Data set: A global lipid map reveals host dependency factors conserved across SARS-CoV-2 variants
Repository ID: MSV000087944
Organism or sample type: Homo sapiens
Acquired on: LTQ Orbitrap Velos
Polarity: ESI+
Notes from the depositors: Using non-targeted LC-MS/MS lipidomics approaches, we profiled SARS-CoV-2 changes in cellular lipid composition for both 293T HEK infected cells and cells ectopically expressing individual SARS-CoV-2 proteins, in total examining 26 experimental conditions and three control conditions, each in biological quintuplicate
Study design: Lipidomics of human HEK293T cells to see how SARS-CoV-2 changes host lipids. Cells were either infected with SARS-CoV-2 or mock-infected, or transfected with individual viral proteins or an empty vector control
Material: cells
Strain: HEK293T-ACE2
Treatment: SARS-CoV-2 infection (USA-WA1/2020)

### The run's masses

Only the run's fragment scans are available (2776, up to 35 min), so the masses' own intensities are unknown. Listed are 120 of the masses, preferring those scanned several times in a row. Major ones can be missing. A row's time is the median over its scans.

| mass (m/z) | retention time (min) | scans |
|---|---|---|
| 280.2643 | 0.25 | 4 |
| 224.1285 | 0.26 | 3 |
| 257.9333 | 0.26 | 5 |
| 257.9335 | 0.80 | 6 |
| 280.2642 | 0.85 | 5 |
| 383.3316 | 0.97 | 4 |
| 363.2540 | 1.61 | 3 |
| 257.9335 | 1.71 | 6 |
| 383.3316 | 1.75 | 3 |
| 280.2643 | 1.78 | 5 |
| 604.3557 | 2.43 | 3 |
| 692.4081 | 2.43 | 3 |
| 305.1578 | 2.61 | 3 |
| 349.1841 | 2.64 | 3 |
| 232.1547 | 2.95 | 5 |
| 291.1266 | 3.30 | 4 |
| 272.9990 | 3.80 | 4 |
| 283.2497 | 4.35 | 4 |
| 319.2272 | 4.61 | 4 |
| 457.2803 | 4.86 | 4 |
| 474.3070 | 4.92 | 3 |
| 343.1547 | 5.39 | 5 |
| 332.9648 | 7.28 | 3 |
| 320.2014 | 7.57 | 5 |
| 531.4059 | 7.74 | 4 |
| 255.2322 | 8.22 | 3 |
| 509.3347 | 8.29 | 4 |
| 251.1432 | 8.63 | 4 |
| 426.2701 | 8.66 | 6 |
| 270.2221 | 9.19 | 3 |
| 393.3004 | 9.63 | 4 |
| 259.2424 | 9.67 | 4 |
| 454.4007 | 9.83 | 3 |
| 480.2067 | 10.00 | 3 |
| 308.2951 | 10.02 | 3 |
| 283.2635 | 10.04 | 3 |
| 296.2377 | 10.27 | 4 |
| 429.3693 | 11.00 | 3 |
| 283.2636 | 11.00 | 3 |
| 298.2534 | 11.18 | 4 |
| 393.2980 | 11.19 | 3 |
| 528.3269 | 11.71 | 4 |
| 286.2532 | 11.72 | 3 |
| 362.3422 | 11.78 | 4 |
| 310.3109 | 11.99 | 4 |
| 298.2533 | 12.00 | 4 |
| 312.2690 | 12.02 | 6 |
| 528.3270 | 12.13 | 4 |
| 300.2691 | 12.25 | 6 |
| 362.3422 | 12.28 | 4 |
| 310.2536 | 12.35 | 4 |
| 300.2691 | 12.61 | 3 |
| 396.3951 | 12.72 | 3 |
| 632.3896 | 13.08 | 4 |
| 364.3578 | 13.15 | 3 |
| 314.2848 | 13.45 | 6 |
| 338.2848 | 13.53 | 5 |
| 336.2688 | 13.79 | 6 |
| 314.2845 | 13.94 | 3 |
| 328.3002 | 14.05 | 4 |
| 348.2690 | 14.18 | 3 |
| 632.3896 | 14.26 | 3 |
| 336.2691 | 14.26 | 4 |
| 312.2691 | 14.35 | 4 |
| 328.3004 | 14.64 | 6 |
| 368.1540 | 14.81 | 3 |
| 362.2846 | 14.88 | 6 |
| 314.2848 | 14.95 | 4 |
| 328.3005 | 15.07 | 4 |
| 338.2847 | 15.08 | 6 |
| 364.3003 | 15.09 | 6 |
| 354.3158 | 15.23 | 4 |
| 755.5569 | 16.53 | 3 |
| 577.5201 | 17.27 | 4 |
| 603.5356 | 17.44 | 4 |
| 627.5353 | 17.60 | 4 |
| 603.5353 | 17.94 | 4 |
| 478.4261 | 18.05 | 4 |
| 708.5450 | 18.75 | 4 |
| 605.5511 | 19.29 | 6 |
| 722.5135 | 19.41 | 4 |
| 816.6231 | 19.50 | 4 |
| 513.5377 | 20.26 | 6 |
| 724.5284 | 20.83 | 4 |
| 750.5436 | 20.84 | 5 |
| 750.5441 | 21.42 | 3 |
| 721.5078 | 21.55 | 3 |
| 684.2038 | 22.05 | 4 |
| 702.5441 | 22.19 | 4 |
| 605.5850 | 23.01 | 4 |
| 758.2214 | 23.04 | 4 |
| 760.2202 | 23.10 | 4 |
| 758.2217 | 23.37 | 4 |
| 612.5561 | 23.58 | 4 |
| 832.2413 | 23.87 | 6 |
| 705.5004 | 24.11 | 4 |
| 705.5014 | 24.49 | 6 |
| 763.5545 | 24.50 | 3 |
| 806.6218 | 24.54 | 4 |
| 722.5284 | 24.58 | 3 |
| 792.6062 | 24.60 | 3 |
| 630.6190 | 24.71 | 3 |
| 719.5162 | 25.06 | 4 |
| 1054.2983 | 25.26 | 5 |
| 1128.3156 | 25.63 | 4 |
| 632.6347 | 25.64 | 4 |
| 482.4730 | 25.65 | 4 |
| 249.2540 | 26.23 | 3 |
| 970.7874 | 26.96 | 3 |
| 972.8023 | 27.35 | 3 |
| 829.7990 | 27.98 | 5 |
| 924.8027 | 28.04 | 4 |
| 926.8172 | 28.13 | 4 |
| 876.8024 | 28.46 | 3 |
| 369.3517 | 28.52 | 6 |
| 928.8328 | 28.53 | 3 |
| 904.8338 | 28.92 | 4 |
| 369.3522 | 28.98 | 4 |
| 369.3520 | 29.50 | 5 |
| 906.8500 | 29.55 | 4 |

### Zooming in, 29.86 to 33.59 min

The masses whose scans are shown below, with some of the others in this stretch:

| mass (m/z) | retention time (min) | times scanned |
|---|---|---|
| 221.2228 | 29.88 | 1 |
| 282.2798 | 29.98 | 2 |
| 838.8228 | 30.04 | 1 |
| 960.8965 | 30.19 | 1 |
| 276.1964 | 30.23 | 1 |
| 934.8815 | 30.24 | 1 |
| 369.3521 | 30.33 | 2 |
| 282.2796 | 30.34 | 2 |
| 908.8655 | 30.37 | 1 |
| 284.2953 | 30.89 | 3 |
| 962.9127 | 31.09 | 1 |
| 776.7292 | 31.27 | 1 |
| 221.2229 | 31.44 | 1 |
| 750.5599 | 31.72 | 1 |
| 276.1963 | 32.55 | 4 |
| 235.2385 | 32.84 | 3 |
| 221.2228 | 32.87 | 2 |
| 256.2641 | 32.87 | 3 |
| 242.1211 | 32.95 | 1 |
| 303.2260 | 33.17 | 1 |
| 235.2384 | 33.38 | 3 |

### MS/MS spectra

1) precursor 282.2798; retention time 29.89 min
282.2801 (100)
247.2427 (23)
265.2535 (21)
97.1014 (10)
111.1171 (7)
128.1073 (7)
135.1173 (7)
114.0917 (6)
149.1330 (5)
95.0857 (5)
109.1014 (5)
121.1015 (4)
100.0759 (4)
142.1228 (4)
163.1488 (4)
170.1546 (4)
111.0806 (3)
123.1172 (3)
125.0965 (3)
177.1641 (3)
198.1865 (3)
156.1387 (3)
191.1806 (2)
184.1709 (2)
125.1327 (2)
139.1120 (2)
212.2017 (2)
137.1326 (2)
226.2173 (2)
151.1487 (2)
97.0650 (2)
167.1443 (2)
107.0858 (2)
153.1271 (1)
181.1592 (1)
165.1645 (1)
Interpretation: [M+H]+ of FA 18:1 amide, C18H35NO; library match, given at the level the spectrum supports. Double-bond position and branching are not determined.
Peak assignments:
  95.0857: C7H11+ (C11H25NO lost)
  97.0650: C6H9O+ (C12H27N lost)
  97.1014: C7H13+ (C11H23NO lost)
  100.0759: C5H10NO+ (C13H26 lost)
  107.0858: C8H11+
  109.1014: C8H13+ (C10H23NO lost)
  111.0806: C7H11O+ (C11H25N lost)
  111.1171: C8H15+ (C10H21NO lost)
  114.0917: C6H12NO+ (C12H24 lost)
  121.1015: C9H13+
  123.1172: C9H15+ (C9H21NO lost)
  125.0965: C8H13O+ (C10H23N lost)
  125.1327: C9H17+ (C9H19NO lost)
  128.1073: C7H14NO+ (C11H22 lost)
  135.1173: C10H15+
  137.1326: C10H17+ (C8H19NO lost)
  139.1120: C9H15O+ (C9H21N lost)
  142.1228: C8H16NO+ (C10H20 lost)
  149.1330: C11H17+
  151.1487: C11H19+ (C7H17NO lost)
  153.1271: C10H17O+ (C8H19N lost)
  156.1387: C9H18NO+ (C9H18 lost)
  165.1645: C12H21+ (C6H15NO lost)
  167.1443: C11H19O+ (C7H17N lost)
  170.1546: C10H20NO+ (C8H16 lost)
  181.1592: C12H21O+ (C6H15N lost)
  184.1709: C11H22NO+ (C7H14 lost)
  198.1865: C12H24NO+ (C6H12 lost)
  212.2017: C13H26NO+ (C5H10 lost)
  226.2173: C14H28NO+ (C4H8 lost)
  247.2427: C18H31+ (H2O + NH3 lost)
  265.2535: C18H33O+ (NH3 lost)
  282.2801: precursor

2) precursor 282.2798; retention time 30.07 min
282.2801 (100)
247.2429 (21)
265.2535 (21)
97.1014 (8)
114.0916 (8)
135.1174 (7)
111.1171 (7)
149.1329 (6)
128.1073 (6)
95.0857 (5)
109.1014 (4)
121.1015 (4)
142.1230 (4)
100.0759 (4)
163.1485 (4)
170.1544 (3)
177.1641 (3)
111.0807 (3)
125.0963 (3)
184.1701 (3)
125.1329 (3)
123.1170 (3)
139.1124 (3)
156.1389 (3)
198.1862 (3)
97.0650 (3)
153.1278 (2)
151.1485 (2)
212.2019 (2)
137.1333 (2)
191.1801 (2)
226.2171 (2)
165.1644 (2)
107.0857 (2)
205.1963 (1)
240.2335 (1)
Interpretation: Lipid FA 18:1 amide (C18H35NO, [M+H]+), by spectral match. The chain is known only by its carbons and double bonds. (fatty acid amide).
Peak assignments:
  95.0857: C7H11+ (C11H25NO lost)
  97.0650: C6H9O+ (C12H27N lost)
  97.1014: C7H13+ (C11H23NO lost)
  100.0759: C5H10NO+ (C13H26 lost)
  107.0857: C8H11+
  109.1014: C8H13+ (C10H23NO lost)
  111.0807: C7H11O+ (C11H25N lost)
  111.1171: C8H15+ (C10H21NO lost)
  114.0916: C6H12NO+ (C12H24 lost)
  121.1015: C9H13+
  123.1170: C9H15+ (C9H21NO lost)
  125.0963: C8H13O+ (C10H23N lost)
  125.1329: C9H17+ (C9H19NO lost)
  128.1073: C7H14NO+ (C11H22 lost)
  135.1174: C10H15+
  137.1333: C10H17+ (C8H19NO lost)
  139.1124: C9H15O+ (C9H21N lost)
  142.1230: C8H16NO+ (C10H20 lost)
  149.1329: C11H17+
  151.1485: C11H19+ (C7H17NO lost)
  153.1278: C10H17O+ (C8H19N lost)
  156.1389: C9H18NO+ (C9H18 lost)
  165.1644: C12H21+ (C6H15NO lost)
  170.1544: C10H20NO+ (C8H16 lost)
  184.1701: C11H22NO+ (C7H14 lost)
  198.1862: C12H24NO+ (C6H12 lost)
  212.2019: C13H26NO+ (C5H10 lost)
  226.2171: C14H28NO+ (C4H8 lost)
  240.2335: C15H30NO+ (C3H6 lost)
  247.2429: C18H31+ (H2O + NH3 lost)
  265.2535: C18H33O+ (NH3 lost)
  282.2801: precursor

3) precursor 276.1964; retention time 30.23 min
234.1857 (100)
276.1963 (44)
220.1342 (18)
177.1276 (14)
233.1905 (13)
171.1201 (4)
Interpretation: Ion formula C17H26NO2+; adduct and structure open. Estimated probability 0.99.
Peak assignments:
  177.1276: C12H17O+ (C5H9NO lost)
  220.1342: C13H18NO2+ (C4H8 lost)
  233.1905: C16H25O+ (HNCO lost)
  234.1857: C15H24NO+ (C2H2O lost)
  276.1963: precursor

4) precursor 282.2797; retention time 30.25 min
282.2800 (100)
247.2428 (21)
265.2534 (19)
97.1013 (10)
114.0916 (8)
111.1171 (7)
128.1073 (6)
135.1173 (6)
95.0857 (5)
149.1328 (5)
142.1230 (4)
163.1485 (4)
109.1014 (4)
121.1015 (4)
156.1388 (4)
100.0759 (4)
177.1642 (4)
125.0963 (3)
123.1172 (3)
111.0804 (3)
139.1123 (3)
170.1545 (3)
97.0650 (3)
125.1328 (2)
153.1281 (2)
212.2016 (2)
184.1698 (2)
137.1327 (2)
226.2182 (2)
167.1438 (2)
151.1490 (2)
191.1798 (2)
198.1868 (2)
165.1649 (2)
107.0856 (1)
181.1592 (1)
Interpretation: [M+H]+ of FA 18:1 amide, C18H35NO; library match, given at the level the spectrum supports. Double-bond position and branching are not determined.
Peak assignments:
  95.0857: C7H11+ (C11H25NO lost)
  97.0650: C6H9O+ (C12H27N lost)
  97.1013: C7H13+ (C11H23NO lost)
  100.0759: C5H10NO+ (C13H26 lost)
  107.0856: C8H11+
  109.1014: C8H13+ (C10H23NO lost)
  111.0804: C7H11O+ (C11H25N lost)
  111.1171: C8H15+ (C10H21NO lost)
  114.0916: C6H12NO+ (C12H24 lost)
  121.1015: C9H13+
  123.1172: C9H15+ (C9H21NO lost)
  125.0963: C8H13O+ (C10H23N lost)
  125.1328: C9H17+ (C9H19NO lost)
  128.1073: C7H14NO+ (C11H22 lost)
  135.1173: C10H15+
  137.1327: C10H17+ (C8H19NO lost)
  139.1123: C9H15O+ (C9H21N lost)
  142.1230: C8H16NO+ (C10H20 lost)
  149.1328: C11H17+
  151.1490: C11H19+ (C7H17NO lost)
  153.1281: C10H17O+ (C8H19N lost)
  156.1388: C9H18NO+ (C9H18 lost)
  165.1649: C12H21+ (C6H15NO lost)
  167.1438: C11H19O+ (C7H17N lost)
  170.1545: C10H20NO+ (C8H16 lost)
  181.1592: C12H21O+ (C6H15N lost)
  184.1698: C11H22NO+ (C7H14 lost)
  212.2016: C13H26NO+ (C5H10 lost)
  247.2428: C18H31+ (H2O + NH3 lost)
  265.2534: C18H33O+ (NH3 lost)
  282.2800: precursor

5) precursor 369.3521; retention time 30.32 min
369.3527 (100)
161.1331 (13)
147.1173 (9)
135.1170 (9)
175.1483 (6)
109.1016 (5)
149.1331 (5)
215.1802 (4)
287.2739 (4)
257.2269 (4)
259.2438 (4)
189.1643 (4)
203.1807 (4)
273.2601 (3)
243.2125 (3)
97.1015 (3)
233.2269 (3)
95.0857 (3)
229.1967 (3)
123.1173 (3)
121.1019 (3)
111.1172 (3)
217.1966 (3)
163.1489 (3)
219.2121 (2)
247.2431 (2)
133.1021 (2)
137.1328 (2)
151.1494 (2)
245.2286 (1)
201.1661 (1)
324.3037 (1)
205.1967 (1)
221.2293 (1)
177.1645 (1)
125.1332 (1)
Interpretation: Ion formula C27H45+; adduct and structure open. Estimated probability 1.00. Likely class: Steroids and steroid derivatives.
Peak assignments:
  95.0857: C7H11+
  97.1015: C7H13+
  109.1016: C8H13+
  111.1172: C8H15+
  121.1019: C9H13+
  123.1173: C9H15+
  125.1332: C9H17+
  133.1021: C10H13+
  135.1170: C10H15+
  137.1328: C10H17+
  147.1173: C11H15+
  149.1331: C11H17+
  151.1494: C11H19+
  161.1331: C12H17+
  163.1489: C12H19+
  175.1483: C13H19+ (C14H26 lost)
  177.1645: C13H21+ (C14H24 lost)
  189.1643: C14H21+ (C13H24 lost)
  203.1807: C15H23+ (C12H22 lost)
  215.1802: C16H23+ (C11H22 lost)
  219.2121: C16H27+ (C11H18 lost)
  233.2269: C17H29+ (C10H16 lost)
  247.2431: C18H31+ (C9H14 lost)
  257.2269: C19H29+ (C8H16 lost)
  287.2739: C21H35+ (C6H10 lost)
  369.3527: precursor

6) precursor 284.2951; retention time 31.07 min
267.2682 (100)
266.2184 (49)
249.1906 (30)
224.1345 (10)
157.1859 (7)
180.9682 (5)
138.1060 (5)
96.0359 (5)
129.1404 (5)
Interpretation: Ion formula C18H38NO+; adduct and structure open. Estimated probability 0.99.
Peak assignments:
  267.2682: C18H35O+ (NH3 lost)

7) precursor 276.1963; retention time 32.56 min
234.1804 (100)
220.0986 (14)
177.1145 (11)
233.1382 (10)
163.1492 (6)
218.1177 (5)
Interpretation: Ion formula C17H26NO2+; adduct and structure open. This scan alone may not settle the call. Much of the strong signal is not assigned to this ion.

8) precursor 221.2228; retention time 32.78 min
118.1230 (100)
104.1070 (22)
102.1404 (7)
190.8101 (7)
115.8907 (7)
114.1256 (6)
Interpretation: Low-mass fragments fit 118.1230 C6H16NO+, 104.1070 C5H14NO+.

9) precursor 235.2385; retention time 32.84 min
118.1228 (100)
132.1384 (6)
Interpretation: Best ion formula, uncertain: C12H31N2O2+. Estimated probability 0.64.
Peak assignments:
  118.1228: C6H16NO+ (C6H15NO lost)
  132.1384: C7H18NO+ (C5H13NO lost)

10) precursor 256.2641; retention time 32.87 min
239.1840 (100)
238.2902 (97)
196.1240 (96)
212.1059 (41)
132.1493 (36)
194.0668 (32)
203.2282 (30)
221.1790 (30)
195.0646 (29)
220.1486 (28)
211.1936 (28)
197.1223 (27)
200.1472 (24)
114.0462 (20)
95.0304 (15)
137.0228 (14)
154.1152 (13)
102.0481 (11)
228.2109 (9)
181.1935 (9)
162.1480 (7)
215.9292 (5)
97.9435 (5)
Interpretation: Best ion formula, uncertain: C16H34NO+. This scan alone may not settle the call. Much of the strong signal is not assigned to this ion.

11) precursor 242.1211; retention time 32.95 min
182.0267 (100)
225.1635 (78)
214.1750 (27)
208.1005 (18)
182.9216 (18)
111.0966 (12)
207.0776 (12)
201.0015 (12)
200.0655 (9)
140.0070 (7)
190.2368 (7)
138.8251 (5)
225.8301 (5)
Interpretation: Best ion formula, uncertain: C12H20NO2S+. This scan alone may not settle the call. Much of the strong signal is not assigned to this ion.

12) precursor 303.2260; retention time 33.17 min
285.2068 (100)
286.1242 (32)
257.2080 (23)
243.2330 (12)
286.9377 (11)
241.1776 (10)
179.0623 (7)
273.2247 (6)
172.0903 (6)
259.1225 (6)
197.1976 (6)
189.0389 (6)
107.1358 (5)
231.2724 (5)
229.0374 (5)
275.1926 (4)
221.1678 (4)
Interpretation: Best ion formula, uncertain: C13H32N2NaO4+. Another ion of the same compound would help confirm this. Much of the strong signal is not assigned to this ion.

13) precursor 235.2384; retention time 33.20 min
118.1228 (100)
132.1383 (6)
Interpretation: Best ion formula, uncertain: C12H31N2O2+. This scan alone may not settle the call. Estimated probability 0.85.
Peak assignments:
  118.1228: C6H16NO+ (C6H15NO lost)
  132.1383: C7H18NO+ (C5H13NO lost)

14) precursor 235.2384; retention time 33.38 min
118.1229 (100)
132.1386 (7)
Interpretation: Best ion formula, uncertain: C12H31N2O2+. Estimated probability 0.55.
Peak assignments:
  118.1229: C6H16NO+ (C6H15NO lost)
  132.1386: C7H18NO+ (C5H13NO lost)

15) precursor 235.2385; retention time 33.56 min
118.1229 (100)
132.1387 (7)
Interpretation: Best ion formula, uncertain: C12H31N2O2+. Estimated probability 0.81.
Peak assignments:
  118.1229: C6H16NO+ (C6H15NO lost)
  132.1387: C7H18NO+ (C5H13NO lost)

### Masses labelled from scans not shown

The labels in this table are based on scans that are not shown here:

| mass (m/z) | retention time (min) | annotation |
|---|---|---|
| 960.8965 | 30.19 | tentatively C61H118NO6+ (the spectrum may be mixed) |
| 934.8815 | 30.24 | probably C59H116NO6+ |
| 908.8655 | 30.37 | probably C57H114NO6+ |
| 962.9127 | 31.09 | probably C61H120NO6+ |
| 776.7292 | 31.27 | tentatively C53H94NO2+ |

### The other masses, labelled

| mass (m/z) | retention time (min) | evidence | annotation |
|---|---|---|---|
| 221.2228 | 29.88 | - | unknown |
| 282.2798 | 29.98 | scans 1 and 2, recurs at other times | putatively FA 18:1 amide, C18H35NO [M+H]+, usually a lab contaminant (perhaps background, or a peak's tail) |
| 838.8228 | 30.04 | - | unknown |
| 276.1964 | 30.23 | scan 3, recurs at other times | C17H26NO2+ (perhaps background, or a peak's tail) |
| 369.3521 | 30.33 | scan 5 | C27H45+ |
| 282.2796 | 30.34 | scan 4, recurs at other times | putatively FA 18:1 amide, C18H35NO [M+H]+, usually a lab contaminant (perhaps background, or a peak's tail) |
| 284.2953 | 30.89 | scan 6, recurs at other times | C18H38NO+ (perhaps background, or a peak's tail) |
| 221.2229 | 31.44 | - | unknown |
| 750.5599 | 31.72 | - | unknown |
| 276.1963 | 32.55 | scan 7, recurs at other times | probably C17H26NO2+ (the spectrum may be mixed) (perhaps background, or a peak's tail) |
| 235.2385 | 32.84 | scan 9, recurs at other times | tentatively C12H31N2O2+ (perhaps background, or a peak's tail) |
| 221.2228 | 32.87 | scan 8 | unknown |
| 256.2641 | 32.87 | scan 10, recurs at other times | tentatively C16H34NO+ (the spectrum may be mixed) (perhaps background, or a peak's tail) |
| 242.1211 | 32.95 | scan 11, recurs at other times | tentatively C12H20NO2S+ (the spectrum may be mixed) (perhaps background, or a peak's tail) |
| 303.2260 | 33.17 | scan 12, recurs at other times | tentatively C13H32N2NaO4+ (the spectrum may be mixed) (perhaps background, or a peak's tail) |
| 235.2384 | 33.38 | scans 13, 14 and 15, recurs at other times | tentatively C12H31N2O2+ (perhaps background, or a peak's tail) |